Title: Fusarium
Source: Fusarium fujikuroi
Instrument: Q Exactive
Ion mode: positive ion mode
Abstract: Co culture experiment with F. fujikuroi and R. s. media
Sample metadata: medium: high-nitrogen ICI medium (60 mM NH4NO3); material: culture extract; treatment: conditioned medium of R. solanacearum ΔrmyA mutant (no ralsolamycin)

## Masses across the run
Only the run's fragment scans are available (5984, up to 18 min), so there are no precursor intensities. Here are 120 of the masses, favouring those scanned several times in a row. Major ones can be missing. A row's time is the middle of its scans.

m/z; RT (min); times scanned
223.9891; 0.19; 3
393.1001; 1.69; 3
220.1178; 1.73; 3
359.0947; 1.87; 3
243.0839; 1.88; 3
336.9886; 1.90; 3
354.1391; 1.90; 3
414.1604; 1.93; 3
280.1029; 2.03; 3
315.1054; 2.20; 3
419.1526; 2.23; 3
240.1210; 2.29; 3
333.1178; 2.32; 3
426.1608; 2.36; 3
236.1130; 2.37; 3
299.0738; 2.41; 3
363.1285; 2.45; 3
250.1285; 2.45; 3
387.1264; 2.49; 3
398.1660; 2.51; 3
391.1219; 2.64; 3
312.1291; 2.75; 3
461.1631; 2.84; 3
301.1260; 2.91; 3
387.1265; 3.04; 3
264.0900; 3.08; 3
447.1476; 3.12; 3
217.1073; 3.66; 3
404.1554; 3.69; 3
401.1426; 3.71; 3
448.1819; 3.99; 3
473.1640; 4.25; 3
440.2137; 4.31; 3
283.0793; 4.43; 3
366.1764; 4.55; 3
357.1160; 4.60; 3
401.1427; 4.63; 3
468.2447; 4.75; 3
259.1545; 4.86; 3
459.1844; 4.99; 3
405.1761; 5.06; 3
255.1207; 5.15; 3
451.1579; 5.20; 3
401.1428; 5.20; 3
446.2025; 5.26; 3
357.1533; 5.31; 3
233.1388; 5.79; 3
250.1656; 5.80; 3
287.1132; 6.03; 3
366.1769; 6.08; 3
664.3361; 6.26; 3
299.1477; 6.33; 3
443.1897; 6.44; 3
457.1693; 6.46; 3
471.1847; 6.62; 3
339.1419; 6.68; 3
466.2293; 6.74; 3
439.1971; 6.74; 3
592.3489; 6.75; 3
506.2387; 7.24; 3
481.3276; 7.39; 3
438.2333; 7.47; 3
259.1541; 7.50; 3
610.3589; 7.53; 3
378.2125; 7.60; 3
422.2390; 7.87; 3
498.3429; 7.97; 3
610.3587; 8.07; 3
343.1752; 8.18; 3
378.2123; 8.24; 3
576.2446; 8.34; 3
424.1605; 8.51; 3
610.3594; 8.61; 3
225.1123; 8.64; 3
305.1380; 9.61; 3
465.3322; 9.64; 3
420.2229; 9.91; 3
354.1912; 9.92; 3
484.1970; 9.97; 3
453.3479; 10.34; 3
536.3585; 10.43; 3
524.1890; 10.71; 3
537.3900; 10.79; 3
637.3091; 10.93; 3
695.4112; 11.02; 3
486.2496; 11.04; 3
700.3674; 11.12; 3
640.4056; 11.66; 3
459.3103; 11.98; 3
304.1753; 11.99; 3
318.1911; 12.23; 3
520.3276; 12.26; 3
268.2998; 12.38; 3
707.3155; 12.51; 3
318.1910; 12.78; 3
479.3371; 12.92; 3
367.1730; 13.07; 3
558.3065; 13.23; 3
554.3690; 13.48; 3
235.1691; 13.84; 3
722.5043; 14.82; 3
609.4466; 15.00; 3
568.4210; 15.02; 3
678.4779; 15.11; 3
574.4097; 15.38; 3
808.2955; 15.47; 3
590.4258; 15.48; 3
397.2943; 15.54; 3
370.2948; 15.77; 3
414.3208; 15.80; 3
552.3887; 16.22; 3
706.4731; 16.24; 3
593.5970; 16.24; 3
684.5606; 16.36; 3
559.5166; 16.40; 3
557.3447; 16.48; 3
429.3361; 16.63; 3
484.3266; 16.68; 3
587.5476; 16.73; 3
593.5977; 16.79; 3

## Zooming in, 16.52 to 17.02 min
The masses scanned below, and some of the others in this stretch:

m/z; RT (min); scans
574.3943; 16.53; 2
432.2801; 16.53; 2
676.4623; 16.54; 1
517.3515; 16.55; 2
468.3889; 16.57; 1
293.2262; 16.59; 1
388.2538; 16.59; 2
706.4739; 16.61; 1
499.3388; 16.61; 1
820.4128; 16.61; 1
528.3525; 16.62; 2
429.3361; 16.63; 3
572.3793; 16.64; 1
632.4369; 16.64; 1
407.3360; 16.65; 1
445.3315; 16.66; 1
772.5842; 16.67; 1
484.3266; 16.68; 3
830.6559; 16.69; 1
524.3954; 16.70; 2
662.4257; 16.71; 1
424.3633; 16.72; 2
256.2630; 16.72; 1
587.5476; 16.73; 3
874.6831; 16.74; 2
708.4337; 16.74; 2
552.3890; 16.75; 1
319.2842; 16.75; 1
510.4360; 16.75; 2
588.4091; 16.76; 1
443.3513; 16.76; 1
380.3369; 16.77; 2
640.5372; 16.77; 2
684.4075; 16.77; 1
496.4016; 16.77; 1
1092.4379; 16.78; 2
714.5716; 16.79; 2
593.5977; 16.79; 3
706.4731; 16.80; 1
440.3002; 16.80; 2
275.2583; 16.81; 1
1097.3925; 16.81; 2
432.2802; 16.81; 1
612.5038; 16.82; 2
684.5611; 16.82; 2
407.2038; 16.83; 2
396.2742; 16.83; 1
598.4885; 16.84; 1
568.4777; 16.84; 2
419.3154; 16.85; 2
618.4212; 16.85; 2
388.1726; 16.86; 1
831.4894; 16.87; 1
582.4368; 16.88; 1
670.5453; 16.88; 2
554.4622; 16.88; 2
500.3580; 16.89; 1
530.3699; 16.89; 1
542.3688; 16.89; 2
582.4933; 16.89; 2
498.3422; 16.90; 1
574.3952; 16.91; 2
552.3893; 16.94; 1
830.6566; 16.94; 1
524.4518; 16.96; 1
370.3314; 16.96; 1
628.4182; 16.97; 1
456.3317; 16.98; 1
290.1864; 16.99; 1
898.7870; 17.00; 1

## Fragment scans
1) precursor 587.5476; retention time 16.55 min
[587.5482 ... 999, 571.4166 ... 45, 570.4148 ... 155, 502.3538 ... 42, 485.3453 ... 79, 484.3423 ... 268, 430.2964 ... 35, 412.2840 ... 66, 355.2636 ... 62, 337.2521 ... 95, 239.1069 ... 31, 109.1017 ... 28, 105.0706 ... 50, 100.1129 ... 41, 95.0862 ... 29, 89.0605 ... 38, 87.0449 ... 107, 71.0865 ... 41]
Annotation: Ion formula probably C36H72N2NaO2+. Another ion of the same compound would help confirm this.

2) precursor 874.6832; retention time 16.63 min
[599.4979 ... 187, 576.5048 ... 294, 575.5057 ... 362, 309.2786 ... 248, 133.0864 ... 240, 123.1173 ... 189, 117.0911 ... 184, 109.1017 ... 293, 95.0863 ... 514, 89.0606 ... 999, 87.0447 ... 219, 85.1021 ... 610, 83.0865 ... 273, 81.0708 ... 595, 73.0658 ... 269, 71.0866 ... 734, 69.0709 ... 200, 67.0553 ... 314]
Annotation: Small ions: 95.0863 C7H11+, 89.0606 C4H9O2+, 85.1021 C6H13+, 81.0708 C6H9+, 71.0866 C5H11+. Often a marker: 89.0606 (polyethylene glycol unit); isomers are possible. No formula scored well. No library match.

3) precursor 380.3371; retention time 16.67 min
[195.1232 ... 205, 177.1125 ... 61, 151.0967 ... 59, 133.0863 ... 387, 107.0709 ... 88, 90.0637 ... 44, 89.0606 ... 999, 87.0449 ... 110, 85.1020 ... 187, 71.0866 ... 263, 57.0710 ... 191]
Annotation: Likely 3,6,9,12-Tetraoxatetracosan-1-ol, CCCCCCCCCCCCOCCOCCOCCOCCO or a close isomer (C20H42O5, [M+NH4]+).

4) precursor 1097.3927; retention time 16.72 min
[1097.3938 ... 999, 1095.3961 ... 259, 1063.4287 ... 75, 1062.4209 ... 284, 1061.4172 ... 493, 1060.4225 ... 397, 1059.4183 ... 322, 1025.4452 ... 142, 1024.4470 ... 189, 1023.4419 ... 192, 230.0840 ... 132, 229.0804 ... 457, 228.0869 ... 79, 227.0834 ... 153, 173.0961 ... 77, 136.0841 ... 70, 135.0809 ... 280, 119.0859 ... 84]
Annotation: Mass differences fit HCl to 1061.4172. Small ions: 119.0859 C9H11+. No formula scored well. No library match.

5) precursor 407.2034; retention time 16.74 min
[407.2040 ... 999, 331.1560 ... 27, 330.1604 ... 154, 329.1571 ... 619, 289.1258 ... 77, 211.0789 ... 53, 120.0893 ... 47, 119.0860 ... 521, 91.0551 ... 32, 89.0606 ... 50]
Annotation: Mass differences fit C6H6 to 329.1571. Small ions: 119.0860 C9H11+, 91.0551 C7H7+, 89.0606 C4H9O2+. No formula scored well. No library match.

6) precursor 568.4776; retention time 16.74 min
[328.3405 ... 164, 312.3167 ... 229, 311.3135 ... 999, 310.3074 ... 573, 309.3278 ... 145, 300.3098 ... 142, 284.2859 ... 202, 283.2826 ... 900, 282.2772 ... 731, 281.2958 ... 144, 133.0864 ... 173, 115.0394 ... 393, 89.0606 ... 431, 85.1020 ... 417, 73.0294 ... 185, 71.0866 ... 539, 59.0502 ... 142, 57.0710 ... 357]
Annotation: Fragments: 115.0394 C5H7O3+, 85.1020 C6H13+, 71.0866 C5H11+, 57.0710 C4H9+. Ion formula probably C30H66NO8+.

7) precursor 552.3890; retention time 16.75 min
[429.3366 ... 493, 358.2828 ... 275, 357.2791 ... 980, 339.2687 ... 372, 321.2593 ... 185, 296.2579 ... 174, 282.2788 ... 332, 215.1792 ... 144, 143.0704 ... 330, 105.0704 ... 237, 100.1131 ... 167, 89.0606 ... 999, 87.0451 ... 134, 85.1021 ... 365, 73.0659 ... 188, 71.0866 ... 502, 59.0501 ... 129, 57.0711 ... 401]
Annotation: Ion formula probably C31H54NO7+.

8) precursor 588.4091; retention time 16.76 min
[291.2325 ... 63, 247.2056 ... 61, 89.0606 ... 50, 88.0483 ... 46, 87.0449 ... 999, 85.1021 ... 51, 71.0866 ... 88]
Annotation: [M+NH4]+ of C31H54O9; best candidate, uncertain: CCCCCCCCCc1ccc(OCCOCCOCCOCCOCCOCCOCCOC(C)=O)cc1.
Ranked candidates for C31H54O9 [M+NH4]+:
  CCCCCCCCCc1ccc(OCCOCCOCCOCCOCCOCCOCCOC(C)=O)cc1, p=67%
  something else, p=33%

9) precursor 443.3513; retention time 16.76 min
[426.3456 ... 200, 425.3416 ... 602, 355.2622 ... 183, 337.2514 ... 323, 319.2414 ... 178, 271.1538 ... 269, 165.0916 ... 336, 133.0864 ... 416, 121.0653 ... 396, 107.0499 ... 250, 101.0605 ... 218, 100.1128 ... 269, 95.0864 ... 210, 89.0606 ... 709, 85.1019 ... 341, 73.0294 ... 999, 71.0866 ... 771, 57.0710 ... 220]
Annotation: Mass differences fit H2O to 425.3416. Tentatively CC(C)C(C)OC(=O)CCC(C)C1CCC2C3C(O)CC4CC(O)CCC4(C)C3CC(O)C12C or a related isomer (C29H50O5, [M+H-2H2O]+).
Ranked candidates for C29H50O5 [M+H-2H2O]+:
  CC(C)C(C)OC(=O)CCC(C)C1CCC2C3C(O)CC4CC(O)CCC4(C)C3CC(O)C12C, p=23%
  CCCCCOC(=O)CCC(C)C1CCC2C3C(O)CC4CC(O)CCC4(C)C3CC(O)C12C, p=16%
  something else, p=61%

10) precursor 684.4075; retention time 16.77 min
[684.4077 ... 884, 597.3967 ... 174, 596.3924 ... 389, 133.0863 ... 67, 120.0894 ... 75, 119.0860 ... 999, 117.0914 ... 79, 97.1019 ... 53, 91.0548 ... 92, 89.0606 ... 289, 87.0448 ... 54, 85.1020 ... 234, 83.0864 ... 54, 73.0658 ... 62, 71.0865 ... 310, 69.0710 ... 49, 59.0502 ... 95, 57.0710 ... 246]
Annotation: Small ions: 119.0860 C9H11+, 89.0606 C4H9O2+, 85.1020 C6H13+, 71.0865 C5H11+, 57.0710 C4H9+. Often a marker: 89.0606 (polyethylene glycol unit); isomers are possible. No formula scored well. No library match.

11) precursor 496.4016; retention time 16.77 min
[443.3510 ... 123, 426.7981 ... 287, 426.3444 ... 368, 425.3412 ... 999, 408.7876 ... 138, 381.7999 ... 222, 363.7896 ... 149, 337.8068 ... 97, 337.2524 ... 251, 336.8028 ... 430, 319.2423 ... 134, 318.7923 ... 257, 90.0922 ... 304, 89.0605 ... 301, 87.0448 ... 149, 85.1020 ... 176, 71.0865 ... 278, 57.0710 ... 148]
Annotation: Appears at about the same time as scan 9, and the two masses fit one molecule, C29H50O5, as [M+H-2H2O]+ there and [M+NH4]+ here. That would make the ion C29H54NO5+.

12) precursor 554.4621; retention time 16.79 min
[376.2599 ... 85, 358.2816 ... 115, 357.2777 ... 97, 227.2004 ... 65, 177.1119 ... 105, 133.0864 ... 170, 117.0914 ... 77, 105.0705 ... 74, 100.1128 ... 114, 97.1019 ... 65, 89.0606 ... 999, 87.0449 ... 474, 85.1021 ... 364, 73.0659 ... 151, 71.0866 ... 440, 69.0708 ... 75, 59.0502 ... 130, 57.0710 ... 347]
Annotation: C29H64NO8+; most likely C29H60O8 as [M+NH4]+. No structure assigned.
Ranked candidates for C29H60O8 [M+NH4]+:
  CCCCCCCCCCCCOCC(C)OCC(C)OCC(C)OCCOCCOCCOCCO, p=19%
  CCCCCCCCCCCCCOCC(C)OCC(C)OCCOCCOCCOCCOCCO, p=5%
  CCCCCCCCCCCCOCCOCCOCCOCCOCCOCCOCCOC(C)C, p=5%
  CCCCCCCCCCCCCCCOCCOCCOCCOCCOCCOCCOCCO, p=4%
  something else, p=67%

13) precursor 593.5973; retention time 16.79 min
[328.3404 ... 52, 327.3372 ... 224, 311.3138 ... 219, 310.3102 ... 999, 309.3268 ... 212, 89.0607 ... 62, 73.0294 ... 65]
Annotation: Likely CCCCCCCCCCCCCCCCCC(=O)NCCNC(=O)CCCCCCCCCCCCCCCCC or a close isomer (C38H76N2O2, [M+H]+). Class: Fatty Acyls.

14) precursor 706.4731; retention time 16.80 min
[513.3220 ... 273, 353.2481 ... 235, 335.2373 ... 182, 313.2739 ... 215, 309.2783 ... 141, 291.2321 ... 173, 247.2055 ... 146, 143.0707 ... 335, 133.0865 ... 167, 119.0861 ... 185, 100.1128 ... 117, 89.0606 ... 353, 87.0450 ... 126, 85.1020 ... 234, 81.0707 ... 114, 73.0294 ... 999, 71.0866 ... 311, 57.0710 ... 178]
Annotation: C36H68NO12+; most likely C36H64O12 as [M+NH4]+. No structure assigned. This scan alone may not settle the call.
Ranked candidates for C36H64O12 [M+NH4]+:
  CCCCCCCCCc1ccc(OCCOCCOCCOCCOCCOCCOCCOCCOCCOCCOC=O)cc1 (in silico), p=12%
  CCCCCCCCCc1ccc(OCCOCCOCCOCCOCCOCCOCCOCCOCCOCC(=O)OC)cc1, p=6%
  CCCCCCCCCc1ccc(OCCOCCOCCOCCOCCOCCOCCOCCOCCOCCC(=O)O)cc1, p=6%
  something else, p=76%

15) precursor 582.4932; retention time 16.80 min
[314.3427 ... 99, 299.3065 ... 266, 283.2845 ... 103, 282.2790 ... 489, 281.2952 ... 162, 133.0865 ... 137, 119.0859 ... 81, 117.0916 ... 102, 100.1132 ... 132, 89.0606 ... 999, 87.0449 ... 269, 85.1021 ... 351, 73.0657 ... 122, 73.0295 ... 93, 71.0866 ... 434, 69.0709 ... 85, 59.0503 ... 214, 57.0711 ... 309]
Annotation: Assigned product ions: 282.2790 C18H36NO+, 85.1021 C6H13+, 71.0866 C5H11+. Ion formula probably C31H68NO8+.

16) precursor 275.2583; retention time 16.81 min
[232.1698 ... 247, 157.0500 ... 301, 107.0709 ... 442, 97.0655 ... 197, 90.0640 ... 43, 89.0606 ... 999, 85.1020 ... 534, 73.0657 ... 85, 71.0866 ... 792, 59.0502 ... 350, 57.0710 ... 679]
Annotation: Likely 2-(2-dodecoxyethoxy)ethanol, CCCCCCCCCCCCOCCOCCO or a close isomer (C16H34O3, [M+H]+). Class: Organooxygen compounds.

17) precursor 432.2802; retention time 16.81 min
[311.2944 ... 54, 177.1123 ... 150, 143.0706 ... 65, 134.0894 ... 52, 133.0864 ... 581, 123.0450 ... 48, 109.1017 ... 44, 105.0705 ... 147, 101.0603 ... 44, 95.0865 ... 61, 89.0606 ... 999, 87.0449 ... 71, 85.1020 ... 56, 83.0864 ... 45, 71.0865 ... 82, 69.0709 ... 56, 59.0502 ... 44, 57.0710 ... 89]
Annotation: Assigned ions: 177.1123 C8H17O4+, 133.0864 C6H13O3+, 105.0705 C8H9+, 89.0606 C4H9O2+. Ion formula probably C18H42NO10+.

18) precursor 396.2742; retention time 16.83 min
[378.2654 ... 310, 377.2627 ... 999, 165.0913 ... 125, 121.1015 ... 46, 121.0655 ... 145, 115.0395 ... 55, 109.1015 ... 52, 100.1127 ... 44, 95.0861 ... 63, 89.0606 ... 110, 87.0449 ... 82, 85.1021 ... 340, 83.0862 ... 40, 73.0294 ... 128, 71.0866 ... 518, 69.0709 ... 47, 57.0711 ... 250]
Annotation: C22H38NO5+; most likely C22H34O5 as [M+NH4]+. No structure assigned.

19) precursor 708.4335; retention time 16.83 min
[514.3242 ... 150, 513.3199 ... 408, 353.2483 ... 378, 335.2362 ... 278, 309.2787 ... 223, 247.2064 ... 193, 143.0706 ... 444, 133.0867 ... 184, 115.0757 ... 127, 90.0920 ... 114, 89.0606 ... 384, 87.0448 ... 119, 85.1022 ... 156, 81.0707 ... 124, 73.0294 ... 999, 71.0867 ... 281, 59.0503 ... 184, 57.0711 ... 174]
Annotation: Small ions: 133.0867 C6H13O3+, 89.0606 C4H9O2+, 73.0294 C3H5O2+, 71.0867 C5H11+, 59.0503 C3H7O+. Often a marker: 133.0867 (polyethylene glycol unit), 89.0606 (polyethylene glycol unit); isomers are possible. Candidate ion formulas, none certain: C38H62NO11+ 0.15. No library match.

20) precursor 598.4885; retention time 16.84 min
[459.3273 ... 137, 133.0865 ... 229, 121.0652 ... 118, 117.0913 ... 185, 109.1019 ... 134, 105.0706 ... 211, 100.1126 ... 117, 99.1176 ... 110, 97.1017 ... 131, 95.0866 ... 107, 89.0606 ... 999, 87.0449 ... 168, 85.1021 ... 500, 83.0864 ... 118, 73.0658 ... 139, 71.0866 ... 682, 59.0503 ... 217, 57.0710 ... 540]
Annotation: C31H68NO9+; most likely C31H64O9 as [M+NH4]+. No structure assigned. Class: Organooxygen compounds.
Ranked candidates for C31H64O9 [M+NH4]+:
  CCCCCCCCCCCCOCC(C)OCC(C)OCC(C)OCCOCCOCCOCCOCCO, p=20%
  CCCCCCCCCCCCCCCOCCOCCOCCOCCOCCOCCOCCOCCO, p=12%
  CCCCCCCCCCCCCOCC(C)OCC(C)OCCOCCOCCOCCOCCOCCO, p=6%
  something else, p=62%

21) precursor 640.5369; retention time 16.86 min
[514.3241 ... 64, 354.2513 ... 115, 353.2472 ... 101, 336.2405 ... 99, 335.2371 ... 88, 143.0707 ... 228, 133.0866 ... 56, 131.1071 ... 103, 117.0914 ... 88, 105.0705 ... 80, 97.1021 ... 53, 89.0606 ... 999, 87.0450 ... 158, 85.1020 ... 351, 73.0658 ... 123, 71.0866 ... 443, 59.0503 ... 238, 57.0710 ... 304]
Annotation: C34H74NO9+; most likely C34H70O9 as [M+NH4]+. No structure assigned.
Ranked candidates for C34H70O9 [M+NH4]+:
  CCCCCCCCCCCCCCCCCCOCCOCCOCCOCCOCCOCCOCCOCCO, p=7%
  CCCCCCCCCCCCCOCC(C)OCC(C)OCC(C)OCC(C)OCC(C)OCCOCCOCCO, p=5%
  CCCCCCCCCCCCCCOCC(C)OCC(C)OCC(C)OCC(C)OCCOCCOCCOCCO, p=4%
  CCCCCCCCCCCCOCC(C)OCC(C)OCC(C)OCC(C)OCC(C)OCC(C)OCCOCCO, p=4%
  something else, p=80%

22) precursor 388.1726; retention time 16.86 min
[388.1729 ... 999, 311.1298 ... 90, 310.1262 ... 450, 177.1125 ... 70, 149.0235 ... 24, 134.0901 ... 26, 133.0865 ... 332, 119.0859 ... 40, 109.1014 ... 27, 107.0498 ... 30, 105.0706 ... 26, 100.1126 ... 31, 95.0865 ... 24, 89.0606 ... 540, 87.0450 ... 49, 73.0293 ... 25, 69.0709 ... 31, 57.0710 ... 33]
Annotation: Mass differences fit C6H6 to 310.1262. Ion formula probably C19H27NNaO6+.

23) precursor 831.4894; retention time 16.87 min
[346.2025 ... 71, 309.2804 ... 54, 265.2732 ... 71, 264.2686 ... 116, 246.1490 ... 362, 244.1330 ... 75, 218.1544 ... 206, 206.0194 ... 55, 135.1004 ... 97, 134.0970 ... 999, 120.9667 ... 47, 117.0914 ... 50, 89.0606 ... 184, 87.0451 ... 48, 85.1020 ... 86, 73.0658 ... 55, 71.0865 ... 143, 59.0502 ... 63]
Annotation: Small ions: 134.0970 C9H12N+, 89.0606 C4H9O2+, 85.1020 C6H13+, 71.0865 C5H11+, 59.0502 C3H7O+. Often a marker: 89.0606 (polyethylene glycol unit); isomers are possible. No formula scored well. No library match.

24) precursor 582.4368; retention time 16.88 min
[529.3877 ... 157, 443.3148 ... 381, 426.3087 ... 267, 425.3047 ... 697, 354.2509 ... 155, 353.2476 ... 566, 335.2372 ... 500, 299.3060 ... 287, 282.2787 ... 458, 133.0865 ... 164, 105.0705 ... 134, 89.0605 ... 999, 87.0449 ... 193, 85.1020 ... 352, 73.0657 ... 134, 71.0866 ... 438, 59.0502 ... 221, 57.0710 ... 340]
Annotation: Composition C33H60NO7+; not identified further.

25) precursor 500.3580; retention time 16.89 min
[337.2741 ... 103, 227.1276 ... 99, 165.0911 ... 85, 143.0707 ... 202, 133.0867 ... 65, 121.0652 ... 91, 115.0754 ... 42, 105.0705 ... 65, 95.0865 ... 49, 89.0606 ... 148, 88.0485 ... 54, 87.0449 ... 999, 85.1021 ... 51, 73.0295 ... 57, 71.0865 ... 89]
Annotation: Fragment formulas: 337.2741 C21H37O3+, 227.1276 C12H19O4+, 87.0449 C4H7O2+. C27H50NO7+; most likely C27H46O7 as [M+NH4]+. No structure assigned.

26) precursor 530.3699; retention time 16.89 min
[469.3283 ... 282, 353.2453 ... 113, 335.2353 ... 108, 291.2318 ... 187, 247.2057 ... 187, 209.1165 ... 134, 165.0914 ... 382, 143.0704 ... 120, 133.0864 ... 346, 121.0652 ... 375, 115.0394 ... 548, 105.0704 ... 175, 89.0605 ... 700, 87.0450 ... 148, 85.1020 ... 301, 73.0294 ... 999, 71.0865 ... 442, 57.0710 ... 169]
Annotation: Fragment formulas: 165.0914 C10H13O2+, 115.0394 C5H7O3+, 73.0294 C3H5O2+, 71.0865 C5H11+. [M+NH4]+ of C28H48O8; best candidate, uncertain: CCCCCCCCCc1ccc(OCCOCCOCCOCCOCCOCCC(=O)O)cc1.
Ranked candidates for C28H48O8 [M+NH4]+:
  CCCCCCCCCc1ccc(OCCOCCOCCOCCOCCOCCC(=O)O)cc1, p=57%
  CCCCCCCCCc1ccc(OCCOCCOCCOCCOCCOCC(=O)OC)cc1, p=7%
  something else, p=36%

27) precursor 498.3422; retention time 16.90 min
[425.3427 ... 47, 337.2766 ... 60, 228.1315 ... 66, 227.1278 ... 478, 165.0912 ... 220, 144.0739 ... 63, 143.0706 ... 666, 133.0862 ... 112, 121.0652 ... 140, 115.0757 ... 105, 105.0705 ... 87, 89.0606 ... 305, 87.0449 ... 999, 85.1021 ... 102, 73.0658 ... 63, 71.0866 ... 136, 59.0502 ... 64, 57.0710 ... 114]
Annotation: Fragment formulas: 227.1278 C12H19O4+, 165.0912 C10H13O2+, 121.0652 C8H9O+, 87.0449 C4H7O2+, 71.0866 C5H11+, 57.0710 C4H9+. Ion formula probably C27H48NO7+.

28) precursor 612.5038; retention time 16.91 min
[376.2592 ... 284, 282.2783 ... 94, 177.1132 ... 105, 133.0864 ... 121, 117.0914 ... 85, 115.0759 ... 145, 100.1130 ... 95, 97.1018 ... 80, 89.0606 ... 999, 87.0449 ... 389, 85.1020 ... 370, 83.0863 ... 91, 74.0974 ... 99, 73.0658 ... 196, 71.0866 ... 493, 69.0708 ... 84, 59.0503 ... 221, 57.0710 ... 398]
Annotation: Peaks explained: 87.0449 C4H7O2+, 85.1020 C6H13+, 71.0866 C5H11+, 57.0710 C4H9+. Tentatively CCCCCCCCCCCCCCCCOCCOCCOCCOCCOCCOCCOCCOCCO or a related isomer (C32H66O9, [M+NH4]+). Class: Organooxygen compounds.
Ranked candidates for C32H66O9 [M+NH4]+:
  CCCCCCCCCCCCCCCCOCCOCCOCCOCCOCCOCCOCCOCCO, p=24%
  CCCCCCCCCCCCCCOCC(C)OCC(C)OCCOCCOCCOCCOCCOCCO, p=8%
  CCCCCCCCCCCCCCCOCC(C)OCCOCCOCCOCCOCCOCCOCCO, p=3%
  something else, p=65%

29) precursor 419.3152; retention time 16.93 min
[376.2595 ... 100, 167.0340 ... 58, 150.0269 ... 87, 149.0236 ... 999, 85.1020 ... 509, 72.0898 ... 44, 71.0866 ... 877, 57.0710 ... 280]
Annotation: Small ions: 85.1020 C6H13+, 71.0866 C5H11+, 57.0710 C4H9+. Candidate ion formulas, none certain: C26H43O4+ 0.86. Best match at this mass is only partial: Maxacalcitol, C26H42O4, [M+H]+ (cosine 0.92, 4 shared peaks). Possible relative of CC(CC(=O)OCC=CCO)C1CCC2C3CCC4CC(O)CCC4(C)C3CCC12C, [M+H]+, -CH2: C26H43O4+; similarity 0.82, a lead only.

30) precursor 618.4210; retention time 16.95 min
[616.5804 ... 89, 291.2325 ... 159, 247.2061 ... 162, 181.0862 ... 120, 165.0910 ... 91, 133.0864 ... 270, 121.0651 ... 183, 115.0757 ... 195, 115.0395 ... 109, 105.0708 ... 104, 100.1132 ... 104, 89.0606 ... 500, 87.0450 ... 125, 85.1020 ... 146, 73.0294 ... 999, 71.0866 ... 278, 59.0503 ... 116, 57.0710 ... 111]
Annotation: Ion formula probably C32H60NO10+.
Ranked candidates for C32H56O10 [M+NH4]+:
  CCCCCCCCCc1ccc(OCCOCCOCCOCCOCCOCCOCCOCCOC=O)cc1 (in silico), p=10%
  CCCCCCCCCc1ccc(OCCOCCOCCOCCOCCOCCOCCOCCC(=O)O)cc1, p=4%
  something else, p=86%

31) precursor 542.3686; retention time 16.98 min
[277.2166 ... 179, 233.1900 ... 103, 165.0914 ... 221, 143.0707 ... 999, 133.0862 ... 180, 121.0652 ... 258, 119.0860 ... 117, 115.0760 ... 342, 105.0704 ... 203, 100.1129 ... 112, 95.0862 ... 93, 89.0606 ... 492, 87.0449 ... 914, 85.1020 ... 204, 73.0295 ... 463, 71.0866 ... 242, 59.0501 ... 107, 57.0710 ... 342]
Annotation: C29H52NO8+; most likely C29H48O8 as [M+NH4]+. No structure assigned.

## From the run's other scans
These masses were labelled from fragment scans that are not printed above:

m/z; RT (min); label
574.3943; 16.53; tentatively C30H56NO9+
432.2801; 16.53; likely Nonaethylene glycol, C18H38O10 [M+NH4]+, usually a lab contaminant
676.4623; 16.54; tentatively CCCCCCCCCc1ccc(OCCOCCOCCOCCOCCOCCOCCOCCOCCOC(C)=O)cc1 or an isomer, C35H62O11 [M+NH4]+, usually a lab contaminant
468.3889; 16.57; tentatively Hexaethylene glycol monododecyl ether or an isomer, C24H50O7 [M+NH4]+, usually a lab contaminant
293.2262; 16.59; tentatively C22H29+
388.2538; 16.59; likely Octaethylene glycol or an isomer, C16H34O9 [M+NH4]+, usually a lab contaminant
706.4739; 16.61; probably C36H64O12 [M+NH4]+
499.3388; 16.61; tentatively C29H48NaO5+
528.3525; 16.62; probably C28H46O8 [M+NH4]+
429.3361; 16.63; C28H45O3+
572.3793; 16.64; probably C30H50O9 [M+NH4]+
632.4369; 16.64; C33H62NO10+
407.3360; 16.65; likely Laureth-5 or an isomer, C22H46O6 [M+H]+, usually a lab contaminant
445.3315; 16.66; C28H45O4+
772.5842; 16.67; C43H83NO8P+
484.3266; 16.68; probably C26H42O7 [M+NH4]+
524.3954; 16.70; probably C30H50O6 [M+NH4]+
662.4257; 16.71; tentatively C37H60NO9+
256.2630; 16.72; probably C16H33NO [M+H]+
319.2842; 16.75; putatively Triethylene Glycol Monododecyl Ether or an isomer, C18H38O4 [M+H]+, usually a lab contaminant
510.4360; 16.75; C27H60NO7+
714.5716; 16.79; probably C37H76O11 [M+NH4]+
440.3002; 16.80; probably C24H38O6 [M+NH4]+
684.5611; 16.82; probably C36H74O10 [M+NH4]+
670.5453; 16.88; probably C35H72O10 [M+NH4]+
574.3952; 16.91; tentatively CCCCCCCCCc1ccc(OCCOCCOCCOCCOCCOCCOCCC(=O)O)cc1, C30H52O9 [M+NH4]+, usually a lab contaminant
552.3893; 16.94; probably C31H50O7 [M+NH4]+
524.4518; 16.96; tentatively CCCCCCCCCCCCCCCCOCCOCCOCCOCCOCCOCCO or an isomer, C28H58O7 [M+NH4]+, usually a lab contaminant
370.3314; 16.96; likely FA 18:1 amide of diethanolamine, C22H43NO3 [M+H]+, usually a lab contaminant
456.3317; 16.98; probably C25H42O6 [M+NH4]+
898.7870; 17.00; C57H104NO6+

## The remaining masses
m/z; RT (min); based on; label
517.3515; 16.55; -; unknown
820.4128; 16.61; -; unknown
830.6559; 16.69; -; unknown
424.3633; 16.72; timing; probably [M+NH4]+ of the molecule that gives 407.3360 (likely Laureth-5 or an isomer), usually a lab contaminant
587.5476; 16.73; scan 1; tentatively C36H72N2NaO2+
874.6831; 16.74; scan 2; unknown
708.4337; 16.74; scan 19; unknown
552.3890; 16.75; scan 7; tentatively C31H54NO7+
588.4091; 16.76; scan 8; tentatively CCCCCCCCCc1ccc(OCCOCCOCCOCCOCCOCCOCCOC(C)=O)cc1, C31H54O9 [M+NH4]+, usually a lab contaminant
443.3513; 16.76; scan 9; tentatively CC(C)C(C)OC(=O)CCC(C)C1CCC2C3C(O)CC4CC(O)CCC4(C)C3CC(O)C12C or an isomer, C29H50O5 [M+H-2H2O]+
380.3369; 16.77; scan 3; likely 3,6,9,12-Tetraoxatetracosan-1-ol or an isomer, C20H42O5 [M+NH4]+, usually a lab contaminant
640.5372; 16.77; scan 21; probably C34H70O9 [M+NH4]+
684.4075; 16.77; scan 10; unknown
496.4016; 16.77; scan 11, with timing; probably [M+NH4]+ of the molecule that gives 443.3513 (C29H50O5)
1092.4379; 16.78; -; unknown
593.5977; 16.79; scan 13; likely CCCCCCCCCCCCCCCCCC(=O)NCCNC(=O)CCCCCCCCCCCCCCCCC or an isomer, C38H76N2O2 [M+H]+, usually a lab contaminant
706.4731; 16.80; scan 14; probably C36H64O12 [M+NH4]+
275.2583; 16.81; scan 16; likely 2-(2-dodecoxyethoxy)ethanol or an isomer, C16H34O3 [M+H]+, usually a lab contaminant
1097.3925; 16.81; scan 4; unknown
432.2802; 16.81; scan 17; tentatively C18H42NO10+
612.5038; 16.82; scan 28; tentatively CCCCCCCCCCCCCCCCOCCOCCOCCOCCOCCOCCOCCOCCO or an isomer, C32H66O9 [M+NH4]+, usually a lab contaminant
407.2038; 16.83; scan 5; unknown
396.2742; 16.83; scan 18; probably C22H34O5 [M+NH4]+
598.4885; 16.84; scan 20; probably C31H64O9 [M+NH4]+
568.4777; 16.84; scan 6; tentatively C30H66NO8+
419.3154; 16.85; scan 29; unknown
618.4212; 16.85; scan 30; tentatively C32H60NO10+
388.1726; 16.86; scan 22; tentatively C19H27NNaO6+
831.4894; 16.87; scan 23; unknown
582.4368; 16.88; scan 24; C33H60NO7+
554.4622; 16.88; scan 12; probably C29H60O8 [M+NH4]+
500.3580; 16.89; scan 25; probably C27H46O7 [M+NH4]+
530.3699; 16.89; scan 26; tentatively CCCCCCCCCc1ccc(OCCOCCOCCOCCOCCOCCC(=O)O)cc1, C28H48O8 [M+NH4]+, usually a lab contaminant
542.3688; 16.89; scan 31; probably C29H48O8 [M+NH4]+
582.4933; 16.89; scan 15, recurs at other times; tentatively C31H68NO8+ (perhaps background, or a peak's tail)
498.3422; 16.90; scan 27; tentatively C27H48NO7+
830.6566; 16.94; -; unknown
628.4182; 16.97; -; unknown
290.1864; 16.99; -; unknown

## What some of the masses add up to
- At 16.65 min, 2 masses probably come from one molecule, likely Laureth-5 or an isomer (C22H46O6), usually a lab contaminant: 407.3360 [M+H]+ and 424.3633 [M+NH4]+.
- At 16.76 min, 2 masses probably come from one molecule, tentatively CC(C)C(C)OC(=O)CCC(C)C1CCC2C3C(O)CC4CC(O)CCC4(C)C3CC(O)C12C or an isomer (C29H50O5): 443.3513 [M+H-2H2O]+ and 496.4016 [M+NH4]+.